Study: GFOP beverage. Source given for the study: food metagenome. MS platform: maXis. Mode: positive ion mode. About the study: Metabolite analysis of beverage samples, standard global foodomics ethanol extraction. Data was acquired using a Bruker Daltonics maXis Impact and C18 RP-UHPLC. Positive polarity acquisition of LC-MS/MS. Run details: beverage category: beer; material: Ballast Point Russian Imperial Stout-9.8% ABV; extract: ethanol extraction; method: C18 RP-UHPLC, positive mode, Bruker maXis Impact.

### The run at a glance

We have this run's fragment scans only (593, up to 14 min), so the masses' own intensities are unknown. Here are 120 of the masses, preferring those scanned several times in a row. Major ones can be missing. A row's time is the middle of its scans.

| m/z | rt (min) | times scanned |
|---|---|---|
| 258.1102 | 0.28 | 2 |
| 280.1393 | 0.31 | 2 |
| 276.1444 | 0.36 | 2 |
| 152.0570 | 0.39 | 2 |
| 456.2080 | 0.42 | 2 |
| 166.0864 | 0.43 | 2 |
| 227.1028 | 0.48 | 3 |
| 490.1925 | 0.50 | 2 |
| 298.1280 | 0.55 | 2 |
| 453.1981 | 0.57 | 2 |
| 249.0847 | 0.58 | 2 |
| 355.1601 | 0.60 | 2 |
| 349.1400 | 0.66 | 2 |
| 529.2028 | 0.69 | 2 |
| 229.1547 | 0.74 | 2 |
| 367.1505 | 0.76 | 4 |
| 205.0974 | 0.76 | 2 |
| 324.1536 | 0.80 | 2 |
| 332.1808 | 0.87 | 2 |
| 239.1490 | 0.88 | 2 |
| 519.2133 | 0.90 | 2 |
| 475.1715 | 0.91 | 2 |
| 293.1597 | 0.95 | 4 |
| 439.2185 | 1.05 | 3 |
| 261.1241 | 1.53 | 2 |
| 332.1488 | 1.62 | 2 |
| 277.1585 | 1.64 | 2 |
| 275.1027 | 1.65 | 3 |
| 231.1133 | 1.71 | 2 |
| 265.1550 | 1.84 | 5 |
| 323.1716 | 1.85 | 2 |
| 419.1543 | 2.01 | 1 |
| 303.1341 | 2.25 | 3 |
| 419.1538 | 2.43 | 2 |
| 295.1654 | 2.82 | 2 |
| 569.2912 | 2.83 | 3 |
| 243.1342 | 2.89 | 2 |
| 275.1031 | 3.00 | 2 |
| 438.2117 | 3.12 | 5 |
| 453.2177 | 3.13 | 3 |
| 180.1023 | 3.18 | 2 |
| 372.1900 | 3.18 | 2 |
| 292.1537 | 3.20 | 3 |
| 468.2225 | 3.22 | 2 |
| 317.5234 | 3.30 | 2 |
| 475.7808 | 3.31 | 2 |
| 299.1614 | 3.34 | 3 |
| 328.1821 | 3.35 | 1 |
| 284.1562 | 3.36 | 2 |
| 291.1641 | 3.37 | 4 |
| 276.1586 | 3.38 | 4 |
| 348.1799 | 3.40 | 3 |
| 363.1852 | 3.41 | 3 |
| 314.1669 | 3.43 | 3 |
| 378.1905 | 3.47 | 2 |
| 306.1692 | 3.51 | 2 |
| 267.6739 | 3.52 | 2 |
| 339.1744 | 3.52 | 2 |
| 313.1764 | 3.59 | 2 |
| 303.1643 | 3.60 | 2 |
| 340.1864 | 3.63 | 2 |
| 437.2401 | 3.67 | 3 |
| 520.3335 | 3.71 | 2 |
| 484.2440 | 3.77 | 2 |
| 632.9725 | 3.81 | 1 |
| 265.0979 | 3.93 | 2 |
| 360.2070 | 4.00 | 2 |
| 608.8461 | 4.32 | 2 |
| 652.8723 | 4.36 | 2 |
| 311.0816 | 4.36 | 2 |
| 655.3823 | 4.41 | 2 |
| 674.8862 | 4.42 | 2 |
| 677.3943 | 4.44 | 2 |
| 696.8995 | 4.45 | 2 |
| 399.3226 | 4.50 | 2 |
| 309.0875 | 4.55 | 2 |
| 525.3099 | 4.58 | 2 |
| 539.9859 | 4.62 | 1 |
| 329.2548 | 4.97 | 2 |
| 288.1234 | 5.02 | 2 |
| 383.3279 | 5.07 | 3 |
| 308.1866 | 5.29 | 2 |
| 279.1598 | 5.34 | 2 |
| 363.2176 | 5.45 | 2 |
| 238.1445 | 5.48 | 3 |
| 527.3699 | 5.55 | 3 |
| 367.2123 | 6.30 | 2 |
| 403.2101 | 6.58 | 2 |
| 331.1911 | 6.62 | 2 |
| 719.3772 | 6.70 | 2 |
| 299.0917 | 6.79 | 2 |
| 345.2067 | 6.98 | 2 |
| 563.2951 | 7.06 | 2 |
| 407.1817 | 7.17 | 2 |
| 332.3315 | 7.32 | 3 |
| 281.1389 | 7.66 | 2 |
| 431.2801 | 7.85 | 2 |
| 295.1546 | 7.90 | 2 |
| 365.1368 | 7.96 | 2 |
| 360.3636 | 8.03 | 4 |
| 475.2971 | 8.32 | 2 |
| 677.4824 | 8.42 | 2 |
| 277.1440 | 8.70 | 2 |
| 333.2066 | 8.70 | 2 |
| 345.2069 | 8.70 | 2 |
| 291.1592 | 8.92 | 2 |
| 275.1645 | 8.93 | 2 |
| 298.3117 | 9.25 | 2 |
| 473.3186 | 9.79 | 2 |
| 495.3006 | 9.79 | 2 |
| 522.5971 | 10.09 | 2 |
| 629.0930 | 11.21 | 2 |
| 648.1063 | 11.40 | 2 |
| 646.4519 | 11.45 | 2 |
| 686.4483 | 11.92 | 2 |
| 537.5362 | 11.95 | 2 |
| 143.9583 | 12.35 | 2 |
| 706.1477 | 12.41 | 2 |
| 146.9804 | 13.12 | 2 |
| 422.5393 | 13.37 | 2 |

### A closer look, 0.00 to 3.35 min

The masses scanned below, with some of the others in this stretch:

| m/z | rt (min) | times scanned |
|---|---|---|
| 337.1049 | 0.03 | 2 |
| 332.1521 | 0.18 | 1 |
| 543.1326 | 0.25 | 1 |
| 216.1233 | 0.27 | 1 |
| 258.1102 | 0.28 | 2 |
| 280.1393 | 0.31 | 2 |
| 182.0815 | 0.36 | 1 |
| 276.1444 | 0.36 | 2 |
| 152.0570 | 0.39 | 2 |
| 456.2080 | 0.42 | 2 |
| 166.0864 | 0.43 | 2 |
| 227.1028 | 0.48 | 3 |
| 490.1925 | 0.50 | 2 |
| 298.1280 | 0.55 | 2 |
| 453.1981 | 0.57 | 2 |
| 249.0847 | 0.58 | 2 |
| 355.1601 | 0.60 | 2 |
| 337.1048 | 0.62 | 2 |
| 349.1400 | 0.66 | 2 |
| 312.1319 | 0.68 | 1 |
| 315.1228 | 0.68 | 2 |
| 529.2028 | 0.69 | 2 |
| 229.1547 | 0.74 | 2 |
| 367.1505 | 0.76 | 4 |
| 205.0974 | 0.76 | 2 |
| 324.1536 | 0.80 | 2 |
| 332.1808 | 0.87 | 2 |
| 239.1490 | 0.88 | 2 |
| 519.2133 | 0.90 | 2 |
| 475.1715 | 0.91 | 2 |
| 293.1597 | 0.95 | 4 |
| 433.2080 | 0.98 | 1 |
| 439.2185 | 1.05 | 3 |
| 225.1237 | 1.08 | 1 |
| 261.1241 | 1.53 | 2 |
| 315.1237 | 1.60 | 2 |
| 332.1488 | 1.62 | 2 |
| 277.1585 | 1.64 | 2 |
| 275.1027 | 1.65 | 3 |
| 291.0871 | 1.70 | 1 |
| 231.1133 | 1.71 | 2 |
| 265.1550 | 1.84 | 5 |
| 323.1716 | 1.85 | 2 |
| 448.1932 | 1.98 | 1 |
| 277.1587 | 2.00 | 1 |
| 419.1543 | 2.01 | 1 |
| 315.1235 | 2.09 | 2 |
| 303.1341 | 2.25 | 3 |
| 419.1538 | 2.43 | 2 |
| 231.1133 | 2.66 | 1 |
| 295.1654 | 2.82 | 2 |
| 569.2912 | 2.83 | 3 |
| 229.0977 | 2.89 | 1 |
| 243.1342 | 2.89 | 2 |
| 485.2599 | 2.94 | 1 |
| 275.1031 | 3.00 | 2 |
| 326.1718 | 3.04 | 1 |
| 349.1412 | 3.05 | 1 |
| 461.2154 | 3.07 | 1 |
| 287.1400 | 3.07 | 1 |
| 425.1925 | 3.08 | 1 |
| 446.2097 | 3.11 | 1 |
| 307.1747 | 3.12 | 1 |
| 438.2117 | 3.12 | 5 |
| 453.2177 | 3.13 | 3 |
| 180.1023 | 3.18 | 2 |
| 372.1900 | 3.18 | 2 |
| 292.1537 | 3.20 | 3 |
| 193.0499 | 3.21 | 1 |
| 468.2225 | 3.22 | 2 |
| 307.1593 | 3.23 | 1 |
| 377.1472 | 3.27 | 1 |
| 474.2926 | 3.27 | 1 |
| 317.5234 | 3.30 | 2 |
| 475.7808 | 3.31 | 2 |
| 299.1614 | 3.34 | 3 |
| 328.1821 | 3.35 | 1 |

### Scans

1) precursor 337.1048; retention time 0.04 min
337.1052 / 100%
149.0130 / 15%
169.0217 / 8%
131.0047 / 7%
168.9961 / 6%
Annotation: Best ion formula, uncertain: C18H18NaO5+. This ion alone may not settle the call.

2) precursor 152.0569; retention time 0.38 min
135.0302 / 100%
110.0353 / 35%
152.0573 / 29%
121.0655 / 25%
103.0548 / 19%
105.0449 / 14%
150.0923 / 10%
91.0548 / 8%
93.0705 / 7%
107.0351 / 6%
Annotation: Ion formula C5H6N5O+; adduct and structure open. This scan alone may not settle the call.
Fragment ions:
152.0573 C5H6N5O+ precursor
135.0302 C5H3N4O+
110.0353 C4H4N3O+
107.0351 C4H3N4+

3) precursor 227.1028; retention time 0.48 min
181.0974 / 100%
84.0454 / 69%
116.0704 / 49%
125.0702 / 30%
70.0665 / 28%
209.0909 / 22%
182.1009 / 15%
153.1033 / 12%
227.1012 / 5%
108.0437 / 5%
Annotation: [M+H]+ of C10H14N2O4; a weak lead is PyroGlu-Pro, O=C1CCC(C(=O)N2CCCC2C(=O)O)N1 or something close to it. Likely class: Carboxylic acids and derivatives. This scan alone may not settle the call.
Fragment ions:
227.1012 C10H15N2O4+ precursor
181.0974 C9H13N2O2+
153.1033 C8H13N2O+
116.0704 C5H10NO2+
84.0454 C4H6NO+

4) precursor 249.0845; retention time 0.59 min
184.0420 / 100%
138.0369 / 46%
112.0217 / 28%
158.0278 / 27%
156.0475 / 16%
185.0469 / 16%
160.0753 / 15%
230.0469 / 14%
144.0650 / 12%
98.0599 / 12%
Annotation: Ion formula C10H14N2NaO4+; adduct and structure open. This ion alone may not settle the call. Much of the strong signal is not assigned to this ion.

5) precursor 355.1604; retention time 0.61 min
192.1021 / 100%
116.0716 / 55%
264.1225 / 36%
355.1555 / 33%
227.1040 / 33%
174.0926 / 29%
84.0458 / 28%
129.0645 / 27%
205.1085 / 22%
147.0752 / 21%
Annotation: Low-mass fragments fit 116.0716 C5H10NO2+.

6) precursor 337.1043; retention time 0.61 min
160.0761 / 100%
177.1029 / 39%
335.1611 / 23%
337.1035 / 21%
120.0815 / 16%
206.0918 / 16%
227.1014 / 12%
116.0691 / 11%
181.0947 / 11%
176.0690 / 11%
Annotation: Low-mass fragments fit 120.0815 C8H10N+. Possible markers: 120.0815 (phenylalanine immonium).

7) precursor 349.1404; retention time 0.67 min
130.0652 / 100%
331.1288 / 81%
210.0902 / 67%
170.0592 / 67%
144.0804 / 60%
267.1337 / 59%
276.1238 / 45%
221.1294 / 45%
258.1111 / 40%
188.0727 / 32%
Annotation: Ion C17H21N2O6+, likely [M+H]+ of C17H20N2O6; structure open.
Fragment ions:
331.1288 C17H19N2O5+
276.1238 C15H18NO4+
267.1337 C13H19N2O4+
258.1111 C12H18O6+•
221.1294 C12H17N2O2+
210.0902 C11H14O4+•
144.0804 C10H10N+
130.0652 C9H8N+

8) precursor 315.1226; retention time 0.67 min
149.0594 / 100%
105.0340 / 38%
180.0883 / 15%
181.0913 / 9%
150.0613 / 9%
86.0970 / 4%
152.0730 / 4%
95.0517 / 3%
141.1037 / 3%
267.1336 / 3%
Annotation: [M+H]+ of C18H18O5, probably Diethylene glycol dibenzoate, O=C(OCCOCCOC(=O)c1ccccc1)c1ccccc1. This scan alone may not settle the call.
Fragment ions:
149.0594 C9H9O2+ (*CCOC(=O)c1ccccc1)
105.0340 C7H5O+ benzoyl
Possible structures for C18H18O5 [M+H]+ (probability):
Diethylene glycol dibenzoate, O=C(OCCOCCOC(=O)c1ccccc1)c1ccccc1 77%
something else 23%

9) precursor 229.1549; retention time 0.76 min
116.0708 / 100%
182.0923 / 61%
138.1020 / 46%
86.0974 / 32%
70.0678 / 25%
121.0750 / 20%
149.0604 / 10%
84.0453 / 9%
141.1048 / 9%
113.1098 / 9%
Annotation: Ion C11H21N2O3+, likely [M+H]+ of C11H20N2O3; structure open.

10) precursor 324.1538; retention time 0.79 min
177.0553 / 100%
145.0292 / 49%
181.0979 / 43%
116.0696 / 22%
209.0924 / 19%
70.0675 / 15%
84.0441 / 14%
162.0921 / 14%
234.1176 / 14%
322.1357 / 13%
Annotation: Ion C15H22N3O5+, likely [M+H]+ of C15H21N3O5; structure open.
Fragment ions:
209.0924 C10H13N2O3+
181.0979 C9H13N2O2+
177.0553 C10H9O3+
162.0921 C10H12NO+
145.0292 C9H5O2+
84.0441 C4H6NO+
Possible structures for C15H21N3O5 [M+H]+ (probability):
O=C1CCC(C(=O)N2CCCC2C(=O)N2CCCC2C(=O)O)N1 (in silico) 22%
something else 78%

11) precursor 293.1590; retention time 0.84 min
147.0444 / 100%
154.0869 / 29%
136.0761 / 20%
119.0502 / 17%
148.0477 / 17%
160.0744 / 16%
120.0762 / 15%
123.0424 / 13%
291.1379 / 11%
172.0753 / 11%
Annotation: Low-mass fragments fit 154.0869 C8H12NO2+, 136.0761 C8H10NO+. Possible markers: 136.0761 (tyrosine immonium).

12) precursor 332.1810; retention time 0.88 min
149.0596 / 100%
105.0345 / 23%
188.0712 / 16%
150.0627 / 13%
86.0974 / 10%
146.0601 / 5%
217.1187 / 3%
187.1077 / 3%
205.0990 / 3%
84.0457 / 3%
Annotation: Low-mass fragments fit 86.0974 C5H12N+. Formula candidates: C16H31NO2PS+ 0.17.

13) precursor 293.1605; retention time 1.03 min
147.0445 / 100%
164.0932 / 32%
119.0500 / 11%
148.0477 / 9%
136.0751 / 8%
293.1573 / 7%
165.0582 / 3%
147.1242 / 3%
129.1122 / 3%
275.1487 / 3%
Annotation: [M+H]+ of C14H20N4O3; best candidate, uncertain: N=C(N)NCC(O)CCNC(=O)C=Cc1ccc(O)cc1.
Fragment ions:
147.0445 C9H7O2+
119.0500 C8H7O+
Possible structures for C14H20N4O3 [M+H]+ (probability):
N=C(N)NCC(O)CCNC(=O)C=Cc1ccc(O)cc1 54%
NC(N)=NCCC(O)CNC(=O)C=Cc1ccc(O)cc1 3%
something else 43%

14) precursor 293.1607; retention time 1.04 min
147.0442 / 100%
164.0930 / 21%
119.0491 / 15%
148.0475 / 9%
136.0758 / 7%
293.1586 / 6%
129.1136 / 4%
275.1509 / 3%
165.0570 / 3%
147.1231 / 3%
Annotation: [M+H]+ of C14H20N4O3; best candidate, uncertain: N=C(N)NCC(O)CCNC(=O)C=Cc1ccc(O)cc1.
Fragment ions:
293.1586 C14H21N4O3+ precursor
147.0442 C9H7O2+
136.0758 C8H10NO+
119.0491 C8H7O+
Possible structures for C14H20N4O3 [M+H]+ (probability):
N=C(N)NCC(O)CCNC(=O)C=Cc1ccc(O)cc1 54%
NC(N)=NCCC(O)CNC(=O)C=Cc1ccc(O)cc1 3%
something else 43%

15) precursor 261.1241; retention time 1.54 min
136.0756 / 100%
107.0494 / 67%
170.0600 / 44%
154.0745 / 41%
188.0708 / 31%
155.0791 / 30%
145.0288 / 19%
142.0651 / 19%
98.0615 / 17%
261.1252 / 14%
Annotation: Likely cyclo(tyrosyl-prolyl), O=C1NC(Cc2ccc(O)cc2)C(=O)N2CCCC12 or a close isomer (C14H16N2O3, [M+H]+). Likely class: Carboxylic acids and derivatives.
Fragment ions:
261.1252 C14H17N2O3+ precursor
188.0708 C11H10NO2+
170.0600 C11H8NO+
154.0745 C7H10N2O2+•
145.0288 C9H5O2+
142.0651 C10H8N+
136.0756 C8H10NO+
107.0494 C7H7O+

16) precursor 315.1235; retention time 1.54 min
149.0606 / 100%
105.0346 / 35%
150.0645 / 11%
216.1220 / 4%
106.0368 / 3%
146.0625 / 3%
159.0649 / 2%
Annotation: [M+H]+ of C18H18O5, probably Diethylene glycol dibenzoate, O=C(OCCOCCOC(=O)c1ccccc1)c1ccccc1. This scan alone may not settle the call.
Fragment ions:
149.0606 C9H9O2+ (*CCOC(=O)c1ccccc1)
105.0346 C7H5O+ benzoyl
Possible structures for C18H18O5 [M+H]+ (probability):
Diethylene glycol dibenzoate, O=C(OCCOCCOC(=O)c1ccccc1)c1ccccc1 77%
something else 23%

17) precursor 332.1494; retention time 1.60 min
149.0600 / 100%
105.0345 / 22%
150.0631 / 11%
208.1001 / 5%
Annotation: Likely Diethylene glycol dibenzoate, O=C(OCCOCCOC(=O)c1ccccc1)c1ccccc1 or a close isomer (C18H18O5, [M+NH4]+). Likely class: Benzene and substituted derivatives.
Fragment ions:
149.0600 C9H9O2+
105.0345 C7H5O+
Possible structures for C18H18O5 [M+NH4]+ (probability):
Diethylene glycol dibenzoate, O=C(OCCOCCOC(=O)c1ccccc1)c1ccccc1 49%
something else 51%

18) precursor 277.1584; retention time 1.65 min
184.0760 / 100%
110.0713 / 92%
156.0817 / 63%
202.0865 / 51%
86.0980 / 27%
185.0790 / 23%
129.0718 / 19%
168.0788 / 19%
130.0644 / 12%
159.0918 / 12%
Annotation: No confident match or formula.

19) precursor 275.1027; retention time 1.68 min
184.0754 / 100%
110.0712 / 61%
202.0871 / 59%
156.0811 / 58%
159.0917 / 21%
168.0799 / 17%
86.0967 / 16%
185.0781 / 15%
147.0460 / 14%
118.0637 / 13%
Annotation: Low-mass fragments fit 159.0917 C10H11N2+, 156.0811 C11H10N+, 110.0712 C5H8N3+. Possible markers: 159.0917 (tryptophan immonium), 110.0712 (histidine immonium).

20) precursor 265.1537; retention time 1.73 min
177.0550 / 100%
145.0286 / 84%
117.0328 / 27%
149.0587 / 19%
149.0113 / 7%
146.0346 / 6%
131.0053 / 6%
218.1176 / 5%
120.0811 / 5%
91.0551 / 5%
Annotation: [M+H]+ of C14H20N2O3; best candidate, uncertain: Feruloylputrescine, COc1cc(C=CC(=O)NCCCCN)ccc1O. Likely class: Cinnamic acids and derivatives.
Fragment ions:
218.1176 C13H16NO2+
177.0550 C10H9O3+
145.0286 C9H5O2+
120.0811 C8H10N+
117.0328 C8H5O+
91.0551 C7H7+
Possible structures for C14H20N2O3 [M+H]+ (probability):
Feruloylputrescine, COc1cc(C=CC(=O)NCCCCN)ccc1O 68%
something else 32%

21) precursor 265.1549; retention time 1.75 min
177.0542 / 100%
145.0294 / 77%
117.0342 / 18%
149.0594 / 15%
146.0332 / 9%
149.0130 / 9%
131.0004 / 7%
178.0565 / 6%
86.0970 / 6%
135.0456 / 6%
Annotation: Best ion formula, uncertain: C14H21N2O3+. This spectrum alone may not be enough to confirm it.
Fragment ions:
177.0542 C10H9O3+
149.0594 C9H9O2+
145.0294 C9H5O2+
117.0342 C8H5O+
86.0970 C5H12N+
Possible structures for C14H20N2O3 [M+H]+ (probability):
Feruloylputrescine, COc1cc(C=CC(=O)NCCCCN)ccc1O 39%
something else 61%

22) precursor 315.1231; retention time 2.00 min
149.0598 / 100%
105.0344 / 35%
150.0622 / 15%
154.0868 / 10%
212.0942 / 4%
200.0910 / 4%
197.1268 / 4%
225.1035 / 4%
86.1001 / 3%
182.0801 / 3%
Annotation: [M+H]+ of C18H18O5; best candidate, uncertain: Diethylene glycol dibenzoate, O=C(OCCOCCOC(=O)c1ccccc1)c1ccccc1. This scan alone may not settle the call.
Fragment ions:
149.0598 C9H9O2+
105.0344 C7H5O+
Possible structures for C18H18O5 [M+H]+ (probability):
Diethylene glycol dibenzoate, O=C(OCCOCCOC(=O)c1ccccc1)c1ccccc1 59%
something else 41%

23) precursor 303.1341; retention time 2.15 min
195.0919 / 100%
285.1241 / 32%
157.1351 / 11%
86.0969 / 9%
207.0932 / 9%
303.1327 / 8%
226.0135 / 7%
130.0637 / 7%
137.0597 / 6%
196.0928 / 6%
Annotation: Ion C16H19N2O4+, likely [M+H]+ of C16H18N2O4; structure open.
Fragment ions:
303.1327 C16H19N2O4+ precursor
285.1241 C16H17N2O3+
207.0932 C14H11N2+
195.0919 C13H11N2+
137.0597 C8H9O2+
86.0969 C5H12N+
Possible structures for C16H18N2O4 [M+H]+ (probability):
Aspergillspin B, OCC(O)C(O)CC(O)c1nccc2c1[nH]c1ccccc12 46%
something else 54%

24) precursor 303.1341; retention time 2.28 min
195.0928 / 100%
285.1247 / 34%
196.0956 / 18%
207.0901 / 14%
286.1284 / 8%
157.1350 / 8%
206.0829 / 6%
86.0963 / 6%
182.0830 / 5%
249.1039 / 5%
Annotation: [M+H]+ of C16H18N2O4; best candidate, uncertain: Aspergillspin B, OCC(O)C(O)CC(O)c1nccc2c1[nH]c1ccccc12. Likely class: Harmala alkaloids.
Fragment ions:
285.1247 C16H17N2O3+
249.1039 C16H13N2O+
207.0901 C11H13NO3+•
195.0928 C13H11N2+
86.0963 C5H12N+
Possible structures for C16H18N2O4 [M+H]+ (probability):
Aspergillspin B, OCC(O)C(O)CC(O)c1nccc2c1[nH]c1ccccc12 62%
something else 38%

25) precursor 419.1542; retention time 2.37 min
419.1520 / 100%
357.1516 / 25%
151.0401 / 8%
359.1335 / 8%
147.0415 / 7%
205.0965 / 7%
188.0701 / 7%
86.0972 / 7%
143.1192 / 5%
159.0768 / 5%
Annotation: Neutral losses: C2H4O2 to 359.1335. Low-mass fragments fit 159.0768 C6H11N2O3+, 86.0972 C5H12N+. Possible markers: 86.0972 (leucine or isoleucine immonium).

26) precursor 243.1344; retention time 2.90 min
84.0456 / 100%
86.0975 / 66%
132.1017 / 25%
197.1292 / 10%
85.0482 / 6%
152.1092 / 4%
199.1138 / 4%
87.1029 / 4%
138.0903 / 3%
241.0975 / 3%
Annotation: Ion formula C11H19N2O4+; adduct and structure open. Likely class: Carboxylic acids and derivatives. This scan alone may not settle the call.
Fragment ions:
197.1292 C10H17N2O2+
132.1017 C6H14NO2+
86.0975 C5H12N+
84.0456 C4H6NO+
Possible structures for C11H18N2O4 [M+H]+ (probability):
Pyroglutamylleucine, CC(C)CC(NC(=O)C1CCC(=O)N1)C(=O)O 20%
PyroglutamylIsoleucine, CCC(C)C(NC(=O)C1CCC(=O)N1)C(=O)O 6%
something else 74%

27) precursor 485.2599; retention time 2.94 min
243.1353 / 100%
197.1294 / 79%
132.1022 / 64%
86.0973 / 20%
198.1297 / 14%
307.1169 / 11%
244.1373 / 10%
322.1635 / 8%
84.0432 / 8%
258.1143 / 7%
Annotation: Best ion formula, uncertain: C22H37N4O8+.
Fragment ions:
307.1169 C14H17N3O5+•
258.1143 C15H16NO3+
243.1353 C11H19N2O4+
197.1294 C10H17N2O2+
132.1022 C6H14NO2+
86.0973 C5H12N+

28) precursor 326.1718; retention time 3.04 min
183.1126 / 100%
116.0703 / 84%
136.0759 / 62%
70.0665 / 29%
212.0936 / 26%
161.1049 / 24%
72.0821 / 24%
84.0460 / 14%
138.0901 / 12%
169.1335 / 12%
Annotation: Ion C15H24N3O5+, likely [M+H]+ of C15H23N3O5; structure open. Likely class: Carboxylic acids and derivatives.
Fragment ions:
183.1126 C9H15N2O2+
169.1335 C9H17N2O+
136.0759 C8H10NO+
116.0703 C5H10NO2+
Possible structures (probability):
CC(C)C(NC(=O)C1CCC(=O)N1)C(=O)N1CCCC1C(=O)O as [M+H]+ (in silico) 17%
Glu-Val-Pro, CC(C)C(NC(=O)C(N)CCC(=O)O)C(=O)N1CCCC1C(=O)O as [M+H-H2O]+ 8%
something else 75%

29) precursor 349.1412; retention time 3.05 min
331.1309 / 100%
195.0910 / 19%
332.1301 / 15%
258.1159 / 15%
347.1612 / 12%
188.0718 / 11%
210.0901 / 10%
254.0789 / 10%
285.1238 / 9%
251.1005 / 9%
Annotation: Best ion formula, uncertain: C18H17N6O2+.
Fragment ions:
331.1309 C18H15N6O+
210.0901 C12H10N4+•
188.0718 C11H10NO2+

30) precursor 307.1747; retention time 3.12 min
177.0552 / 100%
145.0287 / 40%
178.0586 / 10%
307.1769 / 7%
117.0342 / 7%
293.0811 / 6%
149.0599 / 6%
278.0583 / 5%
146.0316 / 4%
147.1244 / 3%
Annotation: Formula candidates: C13H24N4NaO3+ 0.15.

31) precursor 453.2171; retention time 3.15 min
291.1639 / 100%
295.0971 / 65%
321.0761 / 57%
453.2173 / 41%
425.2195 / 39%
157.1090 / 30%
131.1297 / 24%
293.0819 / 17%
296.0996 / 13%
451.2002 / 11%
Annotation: Neutral losses: C6H10O5 to 291.1639. Low-mass fragments fit 131.1297 C5H15N4+.

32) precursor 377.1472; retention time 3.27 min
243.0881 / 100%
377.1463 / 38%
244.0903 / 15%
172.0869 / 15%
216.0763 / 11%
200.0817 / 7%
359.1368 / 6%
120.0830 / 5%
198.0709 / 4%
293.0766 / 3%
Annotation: Best structure, with high confidence: Riboflavin, Cc1cc2nc3c(=O)[nH]c(=O)nc-3n(CC(O)C(O)C(O)CO)c2cc1C (C17H20N4O6, [M+H]+). Likely class: Pteridines and derivatives.
Fragment ions:
377.1463 C17H21N4O6+ precursor
359.1368 C17H19N4O5+
200.0817 C11H10N3O+
172.0869 C10H10N3+
Possible structures for C17H20N4O6 [M+H]+ (probability):
Riboflavin, Cc1cc2nc3c(=O)[nH]c(=O)nc-3n(CC(O)C(O)C(O)CO)c2cc1C 92%
something else 8%

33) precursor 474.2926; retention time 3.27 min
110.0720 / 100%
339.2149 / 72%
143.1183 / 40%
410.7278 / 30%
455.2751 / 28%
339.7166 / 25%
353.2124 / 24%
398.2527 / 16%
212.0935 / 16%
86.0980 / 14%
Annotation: Low-mass fragments fit 143.1183 C7H15N2O+.

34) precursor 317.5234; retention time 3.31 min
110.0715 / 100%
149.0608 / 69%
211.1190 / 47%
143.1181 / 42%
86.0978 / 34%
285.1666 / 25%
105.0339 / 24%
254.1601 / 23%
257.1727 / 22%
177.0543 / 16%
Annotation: Low-mass fragments fit 110.0715 C5H8N3+. Possible markers: 110.0715 (histidine immonium).

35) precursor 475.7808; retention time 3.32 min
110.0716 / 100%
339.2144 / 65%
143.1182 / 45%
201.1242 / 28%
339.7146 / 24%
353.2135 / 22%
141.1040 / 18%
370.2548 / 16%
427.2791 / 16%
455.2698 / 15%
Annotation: Low-mass fragments fit 143.1182 C7H15N2O+, 110.0716 C5H8N3+. Possible markers: 110.0716 (histidine immonium).

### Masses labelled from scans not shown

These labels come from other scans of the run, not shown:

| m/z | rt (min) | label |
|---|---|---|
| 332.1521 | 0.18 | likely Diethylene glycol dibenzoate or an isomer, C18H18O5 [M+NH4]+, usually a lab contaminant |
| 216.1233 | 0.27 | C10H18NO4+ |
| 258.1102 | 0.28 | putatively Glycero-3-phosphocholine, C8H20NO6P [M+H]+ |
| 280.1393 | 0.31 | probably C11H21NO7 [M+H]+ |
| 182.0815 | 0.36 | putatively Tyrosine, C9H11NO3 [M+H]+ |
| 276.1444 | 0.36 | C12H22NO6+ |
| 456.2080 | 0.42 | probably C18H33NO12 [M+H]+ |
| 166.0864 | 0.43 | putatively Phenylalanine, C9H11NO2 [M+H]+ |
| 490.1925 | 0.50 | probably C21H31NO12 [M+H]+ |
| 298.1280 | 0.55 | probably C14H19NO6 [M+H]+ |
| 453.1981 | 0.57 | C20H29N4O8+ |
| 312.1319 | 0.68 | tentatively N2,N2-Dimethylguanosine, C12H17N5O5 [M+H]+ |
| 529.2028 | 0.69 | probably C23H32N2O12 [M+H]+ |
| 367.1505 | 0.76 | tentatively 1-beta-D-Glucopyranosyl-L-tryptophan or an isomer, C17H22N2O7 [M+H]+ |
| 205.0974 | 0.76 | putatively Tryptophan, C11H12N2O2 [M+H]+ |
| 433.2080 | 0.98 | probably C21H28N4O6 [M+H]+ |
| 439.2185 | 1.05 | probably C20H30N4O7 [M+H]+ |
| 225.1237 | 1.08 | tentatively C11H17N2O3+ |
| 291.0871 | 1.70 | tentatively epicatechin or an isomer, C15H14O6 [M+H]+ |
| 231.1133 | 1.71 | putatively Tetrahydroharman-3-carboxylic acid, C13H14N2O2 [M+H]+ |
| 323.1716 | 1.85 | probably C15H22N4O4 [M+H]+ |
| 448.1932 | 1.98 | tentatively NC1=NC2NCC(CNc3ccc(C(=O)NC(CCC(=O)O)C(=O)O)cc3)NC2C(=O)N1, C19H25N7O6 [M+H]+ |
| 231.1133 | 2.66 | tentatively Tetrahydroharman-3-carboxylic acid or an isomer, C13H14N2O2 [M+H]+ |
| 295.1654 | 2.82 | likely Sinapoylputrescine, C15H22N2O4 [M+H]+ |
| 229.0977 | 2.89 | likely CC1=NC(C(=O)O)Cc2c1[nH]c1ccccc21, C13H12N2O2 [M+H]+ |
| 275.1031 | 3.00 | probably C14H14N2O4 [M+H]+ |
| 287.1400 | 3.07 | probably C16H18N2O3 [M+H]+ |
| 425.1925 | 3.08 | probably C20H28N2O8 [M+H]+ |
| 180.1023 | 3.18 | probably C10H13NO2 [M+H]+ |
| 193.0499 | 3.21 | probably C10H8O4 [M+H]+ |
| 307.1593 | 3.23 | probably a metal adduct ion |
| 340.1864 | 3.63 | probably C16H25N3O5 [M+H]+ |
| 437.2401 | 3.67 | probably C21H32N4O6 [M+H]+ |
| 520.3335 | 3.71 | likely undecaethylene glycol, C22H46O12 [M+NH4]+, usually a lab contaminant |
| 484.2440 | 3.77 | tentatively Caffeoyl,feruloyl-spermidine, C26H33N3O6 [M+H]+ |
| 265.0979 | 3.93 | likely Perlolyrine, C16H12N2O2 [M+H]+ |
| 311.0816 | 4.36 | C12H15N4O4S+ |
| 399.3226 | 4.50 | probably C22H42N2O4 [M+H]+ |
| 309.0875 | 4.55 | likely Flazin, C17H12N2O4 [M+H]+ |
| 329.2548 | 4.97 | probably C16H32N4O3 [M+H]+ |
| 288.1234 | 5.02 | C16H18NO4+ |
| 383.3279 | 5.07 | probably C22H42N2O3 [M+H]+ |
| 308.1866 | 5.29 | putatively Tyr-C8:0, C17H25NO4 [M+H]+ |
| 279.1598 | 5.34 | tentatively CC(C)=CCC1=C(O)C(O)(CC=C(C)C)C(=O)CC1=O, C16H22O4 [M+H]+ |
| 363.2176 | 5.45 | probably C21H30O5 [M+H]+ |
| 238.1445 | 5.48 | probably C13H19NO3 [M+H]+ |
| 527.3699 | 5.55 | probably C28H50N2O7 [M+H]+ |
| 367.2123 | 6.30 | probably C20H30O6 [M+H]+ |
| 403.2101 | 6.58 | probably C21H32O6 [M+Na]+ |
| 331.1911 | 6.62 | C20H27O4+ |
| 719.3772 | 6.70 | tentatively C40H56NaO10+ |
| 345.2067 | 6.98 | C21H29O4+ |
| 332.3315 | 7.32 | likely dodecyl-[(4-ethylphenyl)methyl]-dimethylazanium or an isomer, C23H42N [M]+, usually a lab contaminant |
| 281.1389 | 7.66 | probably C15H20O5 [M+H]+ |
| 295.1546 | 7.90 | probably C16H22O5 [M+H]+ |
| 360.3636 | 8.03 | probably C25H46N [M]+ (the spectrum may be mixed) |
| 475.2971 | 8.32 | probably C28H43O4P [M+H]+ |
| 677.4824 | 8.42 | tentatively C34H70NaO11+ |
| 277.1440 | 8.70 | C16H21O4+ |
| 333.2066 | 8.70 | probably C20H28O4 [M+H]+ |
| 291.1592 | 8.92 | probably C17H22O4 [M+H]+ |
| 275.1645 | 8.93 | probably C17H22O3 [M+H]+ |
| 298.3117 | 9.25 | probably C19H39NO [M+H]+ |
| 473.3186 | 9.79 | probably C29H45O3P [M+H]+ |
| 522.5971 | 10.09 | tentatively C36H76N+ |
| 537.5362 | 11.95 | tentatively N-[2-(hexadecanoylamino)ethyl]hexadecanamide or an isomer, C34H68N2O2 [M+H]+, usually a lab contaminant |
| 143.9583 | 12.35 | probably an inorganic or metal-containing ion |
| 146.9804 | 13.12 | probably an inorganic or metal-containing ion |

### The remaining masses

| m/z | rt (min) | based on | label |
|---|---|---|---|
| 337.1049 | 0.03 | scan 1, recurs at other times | tentatively C18H18NaO5+ (perhaps background, or a peak's tail) |
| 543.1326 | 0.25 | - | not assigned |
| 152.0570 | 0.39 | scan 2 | probably C5H6N5O+ |
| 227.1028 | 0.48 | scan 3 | tentatively PyroGlu-Pro or an isomer, C10H14N2O4 [M+H]+ |
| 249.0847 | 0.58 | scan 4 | probably C10H14N2NaO4+ (the spectrum may be mixed) |
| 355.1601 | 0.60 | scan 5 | not assigned |
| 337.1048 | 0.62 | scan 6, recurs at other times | not assigned (perhaps background, or a peak's tail) |
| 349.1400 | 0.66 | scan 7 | probably C17H20N2O6 [M+H]+ |
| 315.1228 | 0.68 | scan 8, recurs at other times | likely Diethylene glycol dibenzoate, C18H18O5 [M+H]+, usually a lab contaminant (perhaps background, or a peak's tail) |
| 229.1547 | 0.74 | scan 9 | probably C11H20N2O3 [M+H]+ |
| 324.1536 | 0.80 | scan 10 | probably C15H21N3O5 [M+H]+ |
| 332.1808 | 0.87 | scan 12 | not assigned |
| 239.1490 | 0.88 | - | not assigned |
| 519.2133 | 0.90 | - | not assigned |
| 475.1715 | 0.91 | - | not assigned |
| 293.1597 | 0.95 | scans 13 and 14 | tentatively N=C(N)NCC(O)CCNC(=O)C=Cc1ccc(O)cc1, C14H20N4O3 [M+H]+ |
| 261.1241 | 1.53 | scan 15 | likely cyclo(tyrosyl-prolyl) or an isomer, C14H16N2O3 [M+H]+ |
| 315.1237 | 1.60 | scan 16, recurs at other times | likely Diethylene glycol dibenzoate, C18H18O5 [M+H]+, usually a lab contaminant (perhaps background, or a peak's tail) |
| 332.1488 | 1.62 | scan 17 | likely Diethylene glycol dibenzoate or an isomer, C18H18O5 [M+NH4]+, usually a lab contaminant |
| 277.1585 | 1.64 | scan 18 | not assigned |
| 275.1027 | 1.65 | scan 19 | not assigned |
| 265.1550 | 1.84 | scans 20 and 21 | tentatively Feruloylputrescine, C14H20N2O3 [M+H]+ |
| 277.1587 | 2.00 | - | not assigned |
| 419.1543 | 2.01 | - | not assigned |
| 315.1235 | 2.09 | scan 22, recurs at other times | tentatively Diethylene glycol dibenzoate, C18H18O5 [M+H]+, usually a lab contaminant (perhaps background, or a peak's tail) |
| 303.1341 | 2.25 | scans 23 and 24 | tentatively Aspergillspin B, C16H18N2O4 [M+H]+ |
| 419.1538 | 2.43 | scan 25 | not assigned |
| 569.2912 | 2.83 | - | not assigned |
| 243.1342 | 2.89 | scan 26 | probably C11H19N2O4+ |
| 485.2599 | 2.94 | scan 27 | tentatively C22H37N4O8+ |
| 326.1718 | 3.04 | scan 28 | probably C15H23N3O5 [M+H]+ |
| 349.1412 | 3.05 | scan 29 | tentatively C18H17N6O2+ |
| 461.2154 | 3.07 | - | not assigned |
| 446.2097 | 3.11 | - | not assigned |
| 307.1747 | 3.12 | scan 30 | not assigned |
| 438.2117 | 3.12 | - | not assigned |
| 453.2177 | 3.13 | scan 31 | not assigned |
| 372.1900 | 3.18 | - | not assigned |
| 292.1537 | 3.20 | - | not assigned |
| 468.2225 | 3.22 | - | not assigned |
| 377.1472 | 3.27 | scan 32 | Riboflavin, C17H20N4O6 [M+H]+ |
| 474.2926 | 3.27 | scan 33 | not assigned |
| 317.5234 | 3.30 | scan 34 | not assigned |
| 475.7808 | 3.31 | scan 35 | not assigned |
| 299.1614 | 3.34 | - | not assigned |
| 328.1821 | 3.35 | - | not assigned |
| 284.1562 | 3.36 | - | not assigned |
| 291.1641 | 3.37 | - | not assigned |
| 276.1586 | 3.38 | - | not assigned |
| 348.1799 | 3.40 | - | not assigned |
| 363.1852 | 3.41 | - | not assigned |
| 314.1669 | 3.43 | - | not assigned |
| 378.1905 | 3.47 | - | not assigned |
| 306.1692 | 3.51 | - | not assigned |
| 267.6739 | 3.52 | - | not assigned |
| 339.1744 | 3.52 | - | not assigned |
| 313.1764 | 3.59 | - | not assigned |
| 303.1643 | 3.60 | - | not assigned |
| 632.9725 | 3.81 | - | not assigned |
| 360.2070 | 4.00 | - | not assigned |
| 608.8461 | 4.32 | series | probably a PEG-type polymer or detergent, in a series with steps of C2H4O |
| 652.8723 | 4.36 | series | probably a PEG-type polymer or detergent, in a series with steps of C2H4O |
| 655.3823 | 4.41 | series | probably a PEG-type polymer or detergent, in a series with steps of C2H4O |
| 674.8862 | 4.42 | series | probably a PEG-type polymer or detergent, in a series with steps of C2H4O |
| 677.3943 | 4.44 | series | probably a PEG-type polymer or detergent, in a series with steps of C2H4O |
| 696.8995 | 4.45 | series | probably a PEG-type polymer or detergent, in a series with steps of C2H4O |
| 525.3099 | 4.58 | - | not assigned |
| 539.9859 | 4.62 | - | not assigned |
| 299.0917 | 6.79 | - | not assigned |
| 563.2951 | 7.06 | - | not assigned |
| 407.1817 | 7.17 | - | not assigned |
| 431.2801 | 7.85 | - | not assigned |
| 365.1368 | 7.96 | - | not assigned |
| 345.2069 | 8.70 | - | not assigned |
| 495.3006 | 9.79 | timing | probably [M+Na]+ of the molecule that gives 473.3186 (C29H45O3P) |
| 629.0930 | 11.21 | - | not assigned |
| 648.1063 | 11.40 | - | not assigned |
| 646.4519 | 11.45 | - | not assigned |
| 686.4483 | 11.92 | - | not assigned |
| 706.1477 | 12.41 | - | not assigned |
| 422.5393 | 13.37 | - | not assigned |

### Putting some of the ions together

- At 9.79 min, 2 masses probably come from one molecule, C29H45O3P: 473.3186 [M+H]+ and 495.3006 [M+Na]+.